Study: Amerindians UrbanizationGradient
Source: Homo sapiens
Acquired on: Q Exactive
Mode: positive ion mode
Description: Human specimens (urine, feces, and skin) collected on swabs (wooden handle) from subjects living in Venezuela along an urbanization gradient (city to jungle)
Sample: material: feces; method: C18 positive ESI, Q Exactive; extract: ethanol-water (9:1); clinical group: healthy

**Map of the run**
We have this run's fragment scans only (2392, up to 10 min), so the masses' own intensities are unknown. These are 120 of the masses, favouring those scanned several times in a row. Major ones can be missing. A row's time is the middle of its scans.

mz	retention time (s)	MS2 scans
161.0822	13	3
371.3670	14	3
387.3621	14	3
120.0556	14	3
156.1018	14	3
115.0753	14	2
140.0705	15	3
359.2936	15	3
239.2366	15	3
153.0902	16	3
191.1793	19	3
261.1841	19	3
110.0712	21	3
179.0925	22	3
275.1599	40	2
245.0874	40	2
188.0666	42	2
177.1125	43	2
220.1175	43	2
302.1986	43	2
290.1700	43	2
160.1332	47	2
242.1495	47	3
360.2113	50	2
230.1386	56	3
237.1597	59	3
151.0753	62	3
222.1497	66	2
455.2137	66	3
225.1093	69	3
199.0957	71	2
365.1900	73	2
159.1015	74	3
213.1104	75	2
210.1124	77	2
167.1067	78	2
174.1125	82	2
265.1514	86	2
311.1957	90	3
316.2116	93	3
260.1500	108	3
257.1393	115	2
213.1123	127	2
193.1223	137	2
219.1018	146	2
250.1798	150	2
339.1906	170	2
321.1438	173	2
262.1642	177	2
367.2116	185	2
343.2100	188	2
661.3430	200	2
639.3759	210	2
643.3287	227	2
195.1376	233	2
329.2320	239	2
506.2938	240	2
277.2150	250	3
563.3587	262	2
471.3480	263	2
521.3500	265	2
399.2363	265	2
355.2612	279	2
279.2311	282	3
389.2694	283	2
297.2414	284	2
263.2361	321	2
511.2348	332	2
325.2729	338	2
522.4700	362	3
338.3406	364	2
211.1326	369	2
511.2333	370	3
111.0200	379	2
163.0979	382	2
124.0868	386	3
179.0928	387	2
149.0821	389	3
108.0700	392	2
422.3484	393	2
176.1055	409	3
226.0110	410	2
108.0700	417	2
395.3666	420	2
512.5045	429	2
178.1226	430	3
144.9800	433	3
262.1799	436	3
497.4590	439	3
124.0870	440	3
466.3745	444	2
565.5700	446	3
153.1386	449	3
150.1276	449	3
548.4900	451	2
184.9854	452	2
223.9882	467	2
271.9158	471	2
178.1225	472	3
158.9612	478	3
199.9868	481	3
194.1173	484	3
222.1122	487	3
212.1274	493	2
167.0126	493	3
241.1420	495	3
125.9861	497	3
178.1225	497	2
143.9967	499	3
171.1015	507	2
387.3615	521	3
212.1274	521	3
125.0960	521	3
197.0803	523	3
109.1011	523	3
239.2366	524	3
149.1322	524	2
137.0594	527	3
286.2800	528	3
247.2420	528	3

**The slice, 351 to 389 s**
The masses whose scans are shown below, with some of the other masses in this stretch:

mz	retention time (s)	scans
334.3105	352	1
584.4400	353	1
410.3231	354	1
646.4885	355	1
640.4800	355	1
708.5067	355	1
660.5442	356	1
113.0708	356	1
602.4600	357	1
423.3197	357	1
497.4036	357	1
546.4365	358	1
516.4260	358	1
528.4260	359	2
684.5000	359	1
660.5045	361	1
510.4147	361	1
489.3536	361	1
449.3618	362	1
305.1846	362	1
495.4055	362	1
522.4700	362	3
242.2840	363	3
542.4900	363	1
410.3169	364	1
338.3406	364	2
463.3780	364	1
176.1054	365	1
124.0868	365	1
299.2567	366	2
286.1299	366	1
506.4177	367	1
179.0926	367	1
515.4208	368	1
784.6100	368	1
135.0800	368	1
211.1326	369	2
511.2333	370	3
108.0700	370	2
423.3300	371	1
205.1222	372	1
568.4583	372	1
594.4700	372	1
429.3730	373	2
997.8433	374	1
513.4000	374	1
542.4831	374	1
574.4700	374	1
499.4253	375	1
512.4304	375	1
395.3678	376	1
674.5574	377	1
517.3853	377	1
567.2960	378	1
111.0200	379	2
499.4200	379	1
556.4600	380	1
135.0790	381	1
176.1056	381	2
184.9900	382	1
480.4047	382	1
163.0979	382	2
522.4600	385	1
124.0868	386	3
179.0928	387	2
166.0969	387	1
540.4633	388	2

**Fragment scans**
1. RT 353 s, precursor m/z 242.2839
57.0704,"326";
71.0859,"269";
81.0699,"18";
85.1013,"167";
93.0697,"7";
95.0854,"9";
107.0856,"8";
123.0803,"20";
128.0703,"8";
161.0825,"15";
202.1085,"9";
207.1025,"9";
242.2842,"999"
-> The ion is C16H36N+.
Annotated peaks:
57.0704 = C4H9+
71.0859 = C5H11+
85.1013 = C6H13+
242.2842 = C16H36N+ precursor

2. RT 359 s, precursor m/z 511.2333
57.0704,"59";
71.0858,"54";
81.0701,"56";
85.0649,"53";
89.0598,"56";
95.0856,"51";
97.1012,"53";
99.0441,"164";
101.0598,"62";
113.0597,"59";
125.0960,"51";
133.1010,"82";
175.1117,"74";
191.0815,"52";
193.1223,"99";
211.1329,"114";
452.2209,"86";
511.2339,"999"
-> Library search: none. No confident formula. Small ions: 133.1010 C10H13+, 97.1012 C7H13+, 95.0856 C7H11+, 89.0598 C4H9O2+, 81.0701 C6H9+, 71.0858 C5H11+, 57.0704 C4H9+. Often a marker: 89.0598 (polyethylene glycol unit); isomers are possible.

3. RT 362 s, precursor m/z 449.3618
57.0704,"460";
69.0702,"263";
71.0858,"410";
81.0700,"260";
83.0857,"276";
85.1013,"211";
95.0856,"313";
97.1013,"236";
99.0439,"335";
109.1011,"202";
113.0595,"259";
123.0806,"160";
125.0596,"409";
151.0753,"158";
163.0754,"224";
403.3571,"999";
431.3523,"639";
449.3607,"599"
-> The ion is C28H49O4+.
Annotated peaks:
57.0704 = C4H9+
69.0702 = C5H9+
71.0858 = C5H11+
81.0700 = C6H9+
83.0857 = C6H11+
85.1013 = C6H13+
95.0856 = C7H11+
97.1013 = C7H13+
99.0439 = C5H7O2+
109.1011 = C8H13+
113.0595 = C6H9O2+
123.0806 = C8H11O+
125.0596 = C7H9O2+
151.0753 = C9H11O2+
163.0754 = C10H11O2+
403.3571 = C27H47O2+ (CH2O2 lost)
431.3523 = C28H47O3+ (H2O lost)
449.3607 = C28H49O4+ precursor

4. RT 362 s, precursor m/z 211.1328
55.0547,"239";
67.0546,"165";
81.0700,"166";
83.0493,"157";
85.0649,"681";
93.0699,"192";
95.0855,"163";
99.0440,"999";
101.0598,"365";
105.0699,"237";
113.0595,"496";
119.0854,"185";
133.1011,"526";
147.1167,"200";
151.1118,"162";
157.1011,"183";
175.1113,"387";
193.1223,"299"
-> The ion is C12H19O3+.
Annotated peaks:
55.0547 = C4H7+
67.0546 = C5H7+
81.0700 = C6H9+
83.0493 = C5H7O+
85.0649 = C5H9O+
93.0699 = C7H9+
95.0855 = C7H11+
99.0440 = C5H7O2+
101.0598 = C5H9O2+
105.0699 = C8H9+
113.0595 = C6H9O2+ (C6H10O lost)
119.0854 = C9H11+ (C3H8O3 lost)
133.1011 = C10H13+ (C2H6O3 lost)
147.1167 = C11H15+ (CH2O2 + H2O lost)
151.1118 = C10H15O+ (C2H4O2 lost)
157.1011 = C12H13+ (3 H2O lost)
175.1113 = C12H15O+ (2 H2O lost)
193.1223 = C12H17O2+ (H2O lost)

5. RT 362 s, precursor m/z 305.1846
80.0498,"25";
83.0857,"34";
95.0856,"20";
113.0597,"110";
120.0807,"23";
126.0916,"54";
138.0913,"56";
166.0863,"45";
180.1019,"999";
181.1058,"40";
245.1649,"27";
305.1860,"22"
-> Best ion formula, uncertain: C17H25N2O3+. This scan alone may not settle the call.
Annotated peaks:
113.0597 = C6H9O2+
126.0916 = C7H12NO+
138.0913 = C8H12NO+
166.0863 = C9H12NO2+
180.1019 = C10H14NO2+
305.1860 = C17H25N2O3+ precursor

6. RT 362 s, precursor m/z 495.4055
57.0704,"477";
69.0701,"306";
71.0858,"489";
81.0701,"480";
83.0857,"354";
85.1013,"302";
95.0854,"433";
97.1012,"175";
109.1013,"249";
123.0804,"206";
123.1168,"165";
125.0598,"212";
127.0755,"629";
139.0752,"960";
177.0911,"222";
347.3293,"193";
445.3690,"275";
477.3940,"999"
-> The ion is C30H55O5+.
Annotated peaks:
57.0704 = C4H9+
69.0701 = C5H9+
71.0858 = C5H11+
81.0701 = C6H9+
83.0857 = C6H11+
85.1013 = C6H13+
95.0854 = C7H11+
97.1012 = C7H13+
109.1013 = C8H13+
123.0804 = C8H11O+
123.1168 = C9H15+
125.0598 = C7H9O2+
127.0755 = C7H11O2+
139.0752 = C8H11O2+
177.0911 = C11H13O2+
347.3293 = C24H43O+
445.3690 = C29H49O3+
477.3940 = C30H53O4+ (H2O lost)

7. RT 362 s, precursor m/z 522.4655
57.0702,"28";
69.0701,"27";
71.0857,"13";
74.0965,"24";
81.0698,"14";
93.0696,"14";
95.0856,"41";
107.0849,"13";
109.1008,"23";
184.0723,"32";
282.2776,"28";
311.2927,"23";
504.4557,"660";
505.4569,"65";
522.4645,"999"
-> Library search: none. Candidate ion formulas, none certain: C36H60NO+ 0.82; C31H60N3O3+ 0.15. If right, neutral C36H59NO, [M+H]+. Assuming C36H60NO+: assigned product ions: 504.4557 C36H58N+, 282.2776 C18H36NO+, 95.0856 C7H11+, 69.0701 C5H9+, 57.0702 C4H9+. Precursor loses H2O to 504.4557.

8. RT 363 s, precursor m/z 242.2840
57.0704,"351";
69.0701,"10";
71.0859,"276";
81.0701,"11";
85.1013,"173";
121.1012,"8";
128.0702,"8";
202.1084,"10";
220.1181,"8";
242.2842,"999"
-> The ion is C16H36N+.
Annotated peaks:
57.0704 = C4H9+
71.0859 = C5H11+
85.1013 = C6H13+
242.2842 = C16H36N+ precursor

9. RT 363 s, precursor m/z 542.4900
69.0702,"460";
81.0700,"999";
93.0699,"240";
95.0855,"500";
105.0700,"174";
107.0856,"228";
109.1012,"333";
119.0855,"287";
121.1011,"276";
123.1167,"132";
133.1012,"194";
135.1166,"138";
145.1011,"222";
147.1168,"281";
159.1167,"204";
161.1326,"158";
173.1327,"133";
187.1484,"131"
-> The ion is C34H65NNaO2+. Another ion of the same compound would help confirm this.
Annotated peaks:
69.0702 = C5H9+
81.0700 = C6H9+
93.0699 = C7H9+
95.0855 = C7H11+
105.0700 = C8H9+
107.0856 = C8H11+
109.1012 = C8H13+
119.0855 = C9H11+
123.1167 = C9H15+
133.1012 = C10H13+
135.1166 = C10H15+
145.1011 = C11H13+
147.1168 = C11H15+
159.1167 = C12H15+
161.1326 = C12H17+
173.1327 = C13H17+
187.1484 = C14H19+

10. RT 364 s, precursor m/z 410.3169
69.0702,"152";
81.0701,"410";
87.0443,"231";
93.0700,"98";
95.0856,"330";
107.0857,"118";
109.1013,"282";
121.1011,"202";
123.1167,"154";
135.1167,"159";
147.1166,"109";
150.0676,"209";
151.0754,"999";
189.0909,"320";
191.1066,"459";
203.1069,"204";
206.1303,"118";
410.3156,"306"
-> The ion is best explained as C28H42O2+.
Annotated peaks:
69.0702 = C5H9+
81.0701 = C6H9+
87.0443 = C4H7O2+
93.0700 = C7H9+
95.0856 = C7H11+
107.0857 = C8H11+
109.1013 = C8H13+
123.1167 = C9H15+
135.1167 = C10H15+
147.1166 = C11H15+
150.0676 = C9H10O2+•
151.0754 = C9H11O2+
189.0909 = C12H13O2+
191.1066 = C12H15O2+
203.1069 = C13H15O2+
206.1303 = C13H18O2+•
410.3156 = C28H42O2+ precursor

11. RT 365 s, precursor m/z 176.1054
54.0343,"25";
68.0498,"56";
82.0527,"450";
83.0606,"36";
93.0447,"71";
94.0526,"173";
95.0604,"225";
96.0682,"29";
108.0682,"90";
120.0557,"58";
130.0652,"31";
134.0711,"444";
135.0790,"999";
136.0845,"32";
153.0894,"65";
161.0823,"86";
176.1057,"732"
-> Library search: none. No confident formula. Small ions: 68.0498 C4H6N+.

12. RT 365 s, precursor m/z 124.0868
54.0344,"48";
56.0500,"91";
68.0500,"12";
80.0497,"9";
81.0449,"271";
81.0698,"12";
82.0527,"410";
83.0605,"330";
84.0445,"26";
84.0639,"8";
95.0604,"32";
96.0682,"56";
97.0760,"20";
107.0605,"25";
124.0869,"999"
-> The ion is C6H10N3+.
Annotated peaks:
54.0344 = C3H4N+ (C3H6N2 lost)
56.0500 = C3H6N+ (C3H4N2 lost)
81.0449 = C4H5N2+ (C2H5N lost)
83.0605 = C4H7N2+ (C2H3N lost)
95.0604 = C5H7N2+ (CH3N lost)
97.0760 = C5H9N2+ (HCN lost)
107.0605 = C6H7N2+ (NH3 lost)
124.0869 = C6H10N3+ precursor

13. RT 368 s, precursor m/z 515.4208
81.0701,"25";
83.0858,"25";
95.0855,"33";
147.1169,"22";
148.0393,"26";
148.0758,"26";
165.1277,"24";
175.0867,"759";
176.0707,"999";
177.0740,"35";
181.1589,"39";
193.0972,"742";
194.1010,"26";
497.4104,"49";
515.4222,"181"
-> Level 3: related to the [M+H]+ ion of N-behenoyl-5-hydroxytryptamide, CCCCCCCCCCCCCCCCCCCCCC(=O)NCCc1c[nH]c2ccc(O)cc12, with +O (+15.9949 Da). 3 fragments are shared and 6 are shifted. Likely C32H54N2O3, observed as [M+H]+. Probably an extra oxygen (hydroxylated or oxidized form); the site is not known. Treat the relationship as a lead only.
Annotated peaks:
81.0701 = C6H9+
95.0855 = C7H11+
148.0393 = C8H6NO2+
148.0758 = C9H10NO+
175.0867 = C10H11N2O+
176.0707 = C10H10NO2+
193.0972 = C10H13N2O2+
497.4104 = C32H53N2O2+ (H2O lost)
515.4222 = C32H55N2O3+ precursor

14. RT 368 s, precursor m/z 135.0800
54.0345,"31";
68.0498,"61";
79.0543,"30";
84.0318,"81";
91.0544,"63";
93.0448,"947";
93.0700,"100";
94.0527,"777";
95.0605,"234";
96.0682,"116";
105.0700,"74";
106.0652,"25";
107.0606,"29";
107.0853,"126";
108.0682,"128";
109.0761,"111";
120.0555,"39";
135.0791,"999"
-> Best ion formula, uncertain: C9H11O+. This spectrum alone may not be enough to confirm it.

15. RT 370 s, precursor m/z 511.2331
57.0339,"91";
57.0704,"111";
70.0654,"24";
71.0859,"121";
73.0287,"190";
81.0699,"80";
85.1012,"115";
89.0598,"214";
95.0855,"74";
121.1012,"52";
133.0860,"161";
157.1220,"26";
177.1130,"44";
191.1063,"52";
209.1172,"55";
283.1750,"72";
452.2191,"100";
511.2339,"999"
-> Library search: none. No confident formula. Small ions: 95.0855 C7H11+, 89.0598 C4H9O2+, 85.1012 C6H13+, 81.0699 C6H9+, 73.0287 C3H5O2+, 71.0859 C5H11+, 70.0654 C4H8N+, 57.0704 C4H9+, 57.0339 C3H5O+. Often a marker: 89.0598 (polyethylene glycol unit); isomers are possible.

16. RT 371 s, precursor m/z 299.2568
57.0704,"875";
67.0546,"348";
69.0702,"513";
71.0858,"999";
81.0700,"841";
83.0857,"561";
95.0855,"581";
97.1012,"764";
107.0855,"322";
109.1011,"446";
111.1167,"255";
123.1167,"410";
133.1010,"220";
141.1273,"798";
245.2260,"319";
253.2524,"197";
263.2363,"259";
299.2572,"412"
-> Ion C18H35O3+, likely [M+H]+ of C18H34O3; structure open.
Structure candidates for C18H34O3 [M+H]+, most likely first:
9-Oxooctadecanoic acid, CCCCCCCCCC(=O)CCCCCCCC(=O)O (46%)
10-Oxooctadecanoic acid, CCCCCCCCC(=O)CCCCCCCCC(=O)O (5%)
FA 18:1+1O, CCCCCCCCC1OC1CCCCCCCC(=O)O (4%)
none of these (45%)
Annotated peaks:
57.0704 = C4H9+
67.0546 = C5H7+
69.0702 = C5H9+
71.0858 = C5H11+
81.0700 = C6H9+
83.0857 = C6H11+
95.0855 = C7H11+
97.1012 = C7H13+
107.0855 = C8H11+
109.1011 = C8H13+
111.1167 = C8H15+
123.1167 = C9H15+
133.1010 = C10H13+
141.1273 = C9H17O+
245.2260 = C18H29+ (3 H2O lost)
253.2524 = C17H33O+ (CH2O2 lost)
263.2363 = C18H31O+ (2 H2O lost)
299.2572 = C18H35O3+ precursor

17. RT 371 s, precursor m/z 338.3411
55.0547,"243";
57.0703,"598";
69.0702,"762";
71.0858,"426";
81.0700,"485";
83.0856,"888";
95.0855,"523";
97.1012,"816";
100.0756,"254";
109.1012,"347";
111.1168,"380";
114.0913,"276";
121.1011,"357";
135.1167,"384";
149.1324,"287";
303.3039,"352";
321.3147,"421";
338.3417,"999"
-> Ion C22H44NO+, likely [M+H]+ of C22H43NO; structure open.
Annotated peaks:
55.0547 = C4H7+
57.0703 = C4H9+
69.0702 = C5H9+
71.0858 = C5H11+
81.0700 = C6H9+
83.0856 = C6H11+
95.0855 = C7H11+
97.1012 = C7H13+
100.0756 = C5H10NO+
109.1012 = C8H13+
111.1168 = C8H15+
114.0913 = C6H12NO+
135.1167 = C10H15+
149.1324 = C11H17+
303.3039 = C22H39+ (H2O + NH3 lost)
321.3147 = C22H41O+ (NH3 lost)
338.3417 = C22H44NO+ precursor

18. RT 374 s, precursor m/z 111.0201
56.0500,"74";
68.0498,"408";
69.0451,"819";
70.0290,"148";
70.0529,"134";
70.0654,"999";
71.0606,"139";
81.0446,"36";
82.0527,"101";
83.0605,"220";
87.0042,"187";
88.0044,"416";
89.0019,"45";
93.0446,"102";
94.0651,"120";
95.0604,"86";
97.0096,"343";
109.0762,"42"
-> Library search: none. No confident formula.

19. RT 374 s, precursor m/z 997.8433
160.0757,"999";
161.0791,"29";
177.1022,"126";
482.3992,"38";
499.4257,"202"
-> [2M+H]+ of C32H54N2O2; probably N-behenoyl-5-hydroxytryptamide, CCCCCCCCCCCCCCCCCCCCCC(=O)NCCc1c[nH]c2ccc(O)cc12 or a near isomer. Another ion of the same compound would help confirm this.
Annotated peaks:
160.0757 = C10H10NO+
177.1022 = C10H13N2O+

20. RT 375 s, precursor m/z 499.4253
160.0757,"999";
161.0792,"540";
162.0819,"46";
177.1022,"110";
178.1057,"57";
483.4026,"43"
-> Elutes with scan 19, and the two masses fit one molecule, C32H54N2O2, as [2M+H]+ there and [M+H]+ here. [M+H]+ of C32H54N2O2; probably N-behenoyl-5-hydroxytryptamide, CCCCCCCCCCCCCCCCCCCCCC(=O)NCCc1c[nH]c2ccc(O)cc12 or a near isomer.
Annotated peaks:
160.0757 = C10H10NO+
177.1022 = C10H13N2O+

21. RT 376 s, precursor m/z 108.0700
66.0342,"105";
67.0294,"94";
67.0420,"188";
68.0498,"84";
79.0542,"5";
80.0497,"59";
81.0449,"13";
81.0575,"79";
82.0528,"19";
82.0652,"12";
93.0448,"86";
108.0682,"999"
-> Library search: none. No confident formula. Small ions: 81.0449 C4H5N2+, 80.0497 C5H6N+, 68.0498 C4H6N+, 67.0294 C3H3N2+, 66.0342 C4H4N+.

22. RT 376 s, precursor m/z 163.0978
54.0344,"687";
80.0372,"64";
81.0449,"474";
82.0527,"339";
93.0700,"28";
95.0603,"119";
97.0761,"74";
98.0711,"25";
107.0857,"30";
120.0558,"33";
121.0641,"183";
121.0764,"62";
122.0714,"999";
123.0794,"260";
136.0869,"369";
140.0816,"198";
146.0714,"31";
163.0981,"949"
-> The ion is C8H11N4+.
Annotated peaks:
54.0344 = C3H4N+
81.0449 = C4H5N2+ (C4H6N2 lost)
95.0603 = C5H7N2+ (C3H4N2 lost)
97.0761 = C5H9N2+ (C3H2N2 lost)
121.0641 = C6H7N3+•
121.0764 = C7H9N2+ (CH2N2 lost)
122.0714 = C6H8N3+ (C2H3N lost)
123.0794 = C6H9N3+•
136.0869 = C7H10N3+ (HCN lost)
163.0981 = C8H11N4+ precursor

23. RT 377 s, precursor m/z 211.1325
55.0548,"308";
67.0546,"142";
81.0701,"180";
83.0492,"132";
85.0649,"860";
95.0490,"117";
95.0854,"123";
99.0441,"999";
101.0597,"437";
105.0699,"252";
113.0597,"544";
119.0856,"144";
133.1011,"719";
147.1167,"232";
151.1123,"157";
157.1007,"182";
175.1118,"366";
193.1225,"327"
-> The ion is C12H19O3+.
Annotated peaks:
55.0548 = C4H7+
67.0546 = C5H7+
81.0701 = C6H9+
83.0492 = C5H7O+
85.0649 = C5H9O+
95.0490 = C6H7O+
95.0854 = C7H11+
99.0441 = C5H7O2+
101.0597 = C5H9O2+
105.0699 = C8H9+
113.0597 = C6H9O2+ (C6H10O lost)
119.0856 = C9H11+ (C3H8O3 lost)
133.1011 = C10H13+ (C2H6O3 lost)
147.1167 = C11H15+ (CH2O2 + H2O lost)
151.1123 = C10H15O+ (C2H4O2 lost)
157.1007 = C12H13+ (3 H2O lost)
175.1118 = C12H15O+ (2 H2O lost)
193.1225 = C12H17O2+ (H2O lost)

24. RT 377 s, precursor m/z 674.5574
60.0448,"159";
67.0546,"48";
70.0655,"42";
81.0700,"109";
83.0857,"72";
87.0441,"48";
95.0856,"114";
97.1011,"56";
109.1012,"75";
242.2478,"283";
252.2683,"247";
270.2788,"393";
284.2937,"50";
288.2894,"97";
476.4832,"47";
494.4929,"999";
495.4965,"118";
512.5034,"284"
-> Ion C38H76NO8+, likely [M+H]+ of C38H75NO8; structure open.
Annotated peaks:
60.0448 = C2H6NO+
67.0546 = C5H7+
70.0655 = C4H8N+
81.0700 = C6H9+
83.0857 = C6H11+
87.0441 = C4H7O2+
95.0856 = C7H11+
97.1011 = C7H13+
109.1012 = C8H13+
242.2478 = C15H32NO+
252.2683 = C17H34N+
270.2788 = C17H36NO+
284.2937 = C18H38NO+
288.2894 = C17H38NO2+
476.4832 = C32H62NO+
494.4929 = C32H64NO2+
512.5034 = C32H66NO3+

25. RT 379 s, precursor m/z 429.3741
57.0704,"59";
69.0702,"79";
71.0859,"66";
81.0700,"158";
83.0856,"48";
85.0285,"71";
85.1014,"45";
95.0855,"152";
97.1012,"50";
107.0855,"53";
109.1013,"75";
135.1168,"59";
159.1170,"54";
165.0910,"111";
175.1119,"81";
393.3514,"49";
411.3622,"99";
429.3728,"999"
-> Best ion formula, uncertain: C29H49O2+. This scan alone may not settle the call.
Structure candidates for C29H48O2 [M+H]+, most likely first:
Stigmastane-3,6-dione, CCC(CCC(C)C1CCC2C3CC(=O)C4CC(=O)CCC4(C)C3CCC12C)C(C)C (6%)
CCC(CCC(C)C1CCC2C3C(=O)C=C4CC(O)CCC4(C)C3CCC12C)C(C)C (5%)
none of these (89%)
Annotated peaks:
57.0704 = C4H9+
69.0702 = C5H9+
71.0859 = C5H11+
81.0700 = C6H9+
83.0856 = C6H11+
85.0285 = C4H5O2+
85.1014 = C6H13+
95.0855 = C7H11+
97.1012 = C7H13+
107.0855 = C8H11+
109.1013 = C8H13+
135.1168 = C10H15+
159.1170 = C12H15+
165.0910 = C10H13O2+
175.1119 = C12H15O+
393.3514 = C29H45+ (2 H2O lost)
411.3622 = C29H47O+ (H2O lost)
429.3728 = C29H49O2+ precursor

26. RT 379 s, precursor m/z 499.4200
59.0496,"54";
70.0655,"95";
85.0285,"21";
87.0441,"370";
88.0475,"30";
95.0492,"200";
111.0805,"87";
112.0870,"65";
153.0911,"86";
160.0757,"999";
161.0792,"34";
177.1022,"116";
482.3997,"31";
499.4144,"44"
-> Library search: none. Candidate ion formulas, none certain: C27H55N4O4+ 0.25. Small ions: 87.0441 C4H7O2+, 70.0655 C4H8N+, 59.0496 C3H7O+.

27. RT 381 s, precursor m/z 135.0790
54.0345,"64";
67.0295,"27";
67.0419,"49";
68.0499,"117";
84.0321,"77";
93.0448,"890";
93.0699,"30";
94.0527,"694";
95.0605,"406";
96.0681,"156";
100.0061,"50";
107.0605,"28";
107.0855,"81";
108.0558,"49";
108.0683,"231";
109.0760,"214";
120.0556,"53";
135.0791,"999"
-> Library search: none. No confident formula. Precursor loses HCN to 108.0683. Small ions: 107.0855 C8H11+, 95.0605 C5H7N2+, 68.0499 C4H6N+.

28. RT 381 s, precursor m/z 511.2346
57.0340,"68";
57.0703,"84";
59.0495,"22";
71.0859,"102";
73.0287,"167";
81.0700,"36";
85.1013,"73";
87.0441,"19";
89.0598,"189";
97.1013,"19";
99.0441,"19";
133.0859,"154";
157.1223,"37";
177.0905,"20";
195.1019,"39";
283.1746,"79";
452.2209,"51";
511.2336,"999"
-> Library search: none. Candidate ion formulas, none certain: C29H35O8+ 0.15. Small ions: 97.1013 C7H13+, 89.0598 C4H9O2+, 87.0441 C4H7O2+, 85.1013 C6H13+, 81.0700 C6H9+, 73.0287 C3H5O2+, 71.0859 C5H11+, 59.0495 C3H7O+, 57.0703 C4H9+, 57.0340 C3H5O+. Often a marker: 89.0598 (polyethylene glycol unit); isomers are possible.

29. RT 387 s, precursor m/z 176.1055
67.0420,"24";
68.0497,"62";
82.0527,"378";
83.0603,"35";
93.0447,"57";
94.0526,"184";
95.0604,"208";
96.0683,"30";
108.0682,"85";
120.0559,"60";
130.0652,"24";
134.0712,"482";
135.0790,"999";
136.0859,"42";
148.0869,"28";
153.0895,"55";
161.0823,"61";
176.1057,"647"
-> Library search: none. No confident formula. Small ions: 68.0497 C4H6N+.

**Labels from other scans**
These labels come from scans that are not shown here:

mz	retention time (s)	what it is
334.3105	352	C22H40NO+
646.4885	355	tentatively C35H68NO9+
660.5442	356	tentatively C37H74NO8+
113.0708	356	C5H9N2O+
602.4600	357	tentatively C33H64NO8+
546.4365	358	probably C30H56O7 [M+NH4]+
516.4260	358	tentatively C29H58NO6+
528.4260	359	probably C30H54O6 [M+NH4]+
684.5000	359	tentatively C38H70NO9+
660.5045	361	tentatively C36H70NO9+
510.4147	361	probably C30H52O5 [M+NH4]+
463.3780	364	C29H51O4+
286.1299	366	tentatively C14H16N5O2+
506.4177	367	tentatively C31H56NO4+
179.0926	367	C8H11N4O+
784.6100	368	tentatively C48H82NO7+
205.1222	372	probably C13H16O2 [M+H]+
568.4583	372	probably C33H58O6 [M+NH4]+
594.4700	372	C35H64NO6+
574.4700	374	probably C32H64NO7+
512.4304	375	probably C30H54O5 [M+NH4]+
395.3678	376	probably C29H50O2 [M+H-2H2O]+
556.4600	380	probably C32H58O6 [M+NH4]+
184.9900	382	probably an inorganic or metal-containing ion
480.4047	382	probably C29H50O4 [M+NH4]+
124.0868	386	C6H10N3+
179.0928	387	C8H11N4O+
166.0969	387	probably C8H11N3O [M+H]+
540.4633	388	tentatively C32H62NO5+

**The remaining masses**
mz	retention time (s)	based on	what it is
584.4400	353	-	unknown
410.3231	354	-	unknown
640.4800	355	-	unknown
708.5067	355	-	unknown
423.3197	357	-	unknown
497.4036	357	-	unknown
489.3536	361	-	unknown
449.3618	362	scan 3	C28H49O4+
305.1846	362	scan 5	tentatively C17H25N2O3+
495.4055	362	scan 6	C30H55O5+
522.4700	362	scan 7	unknown
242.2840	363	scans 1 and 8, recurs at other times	C16H36N+ (perhaps background, or a peak's tail)
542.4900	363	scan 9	probably C34H65NNaO2+
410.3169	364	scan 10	C28H42O2+
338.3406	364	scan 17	probably C22H43NO [M+H]+
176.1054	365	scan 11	unknown
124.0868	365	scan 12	C6H10N3+
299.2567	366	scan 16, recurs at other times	probably C18H34O3 [M+H]+ (perhaps background, or a peak's tail)
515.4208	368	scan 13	probably C32H54N2O3 [M+H]+
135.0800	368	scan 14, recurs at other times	tentatively C9H11O+ (perhaps background, or a peak's tail)
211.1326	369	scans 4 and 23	C12H19O3+
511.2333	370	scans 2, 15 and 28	unknown
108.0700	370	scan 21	unknown
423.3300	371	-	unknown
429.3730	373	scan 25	tentatively C29H49O2+
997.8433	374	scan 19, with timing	probably [2M+H]+ of the molecule that gives 499.4253 (likely N-behenoyl-5-hydroxytryptamide or an isomer)
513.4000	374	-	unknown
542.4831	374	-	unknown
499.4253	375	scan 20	likely N-behenoyl-5-hydroxytryptamide or an isomer, C32H54N2O2 [M+H]+
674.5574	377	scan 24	probably C38H75NO8 [M+H]+
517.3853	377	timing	probably [M+Na]+ of the molecule that gives 512.4304 (C30H54O5)
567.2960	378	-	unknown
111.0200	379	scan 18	unknown
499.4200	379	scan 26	unknown
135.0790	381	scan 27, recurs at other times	unknown (perhaps background, or a peak's tail)
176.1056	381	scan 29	unknown
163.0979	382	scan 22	C8H11N4+
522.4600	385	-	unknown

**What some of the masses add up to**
- At 375 s, 2 masses probably come from one molecule, likely N-behenoyl-5-hydroxytryptamide or an isomer (C32H54N2O2): 499.4253 [M+H]+ and 997.8433 [2M+H]+.
- At 375 s, 2 masses probably come from one molecule, C30H54O5: 512.4304 [M+NH4]+ and 517.3853 [M+Na]+.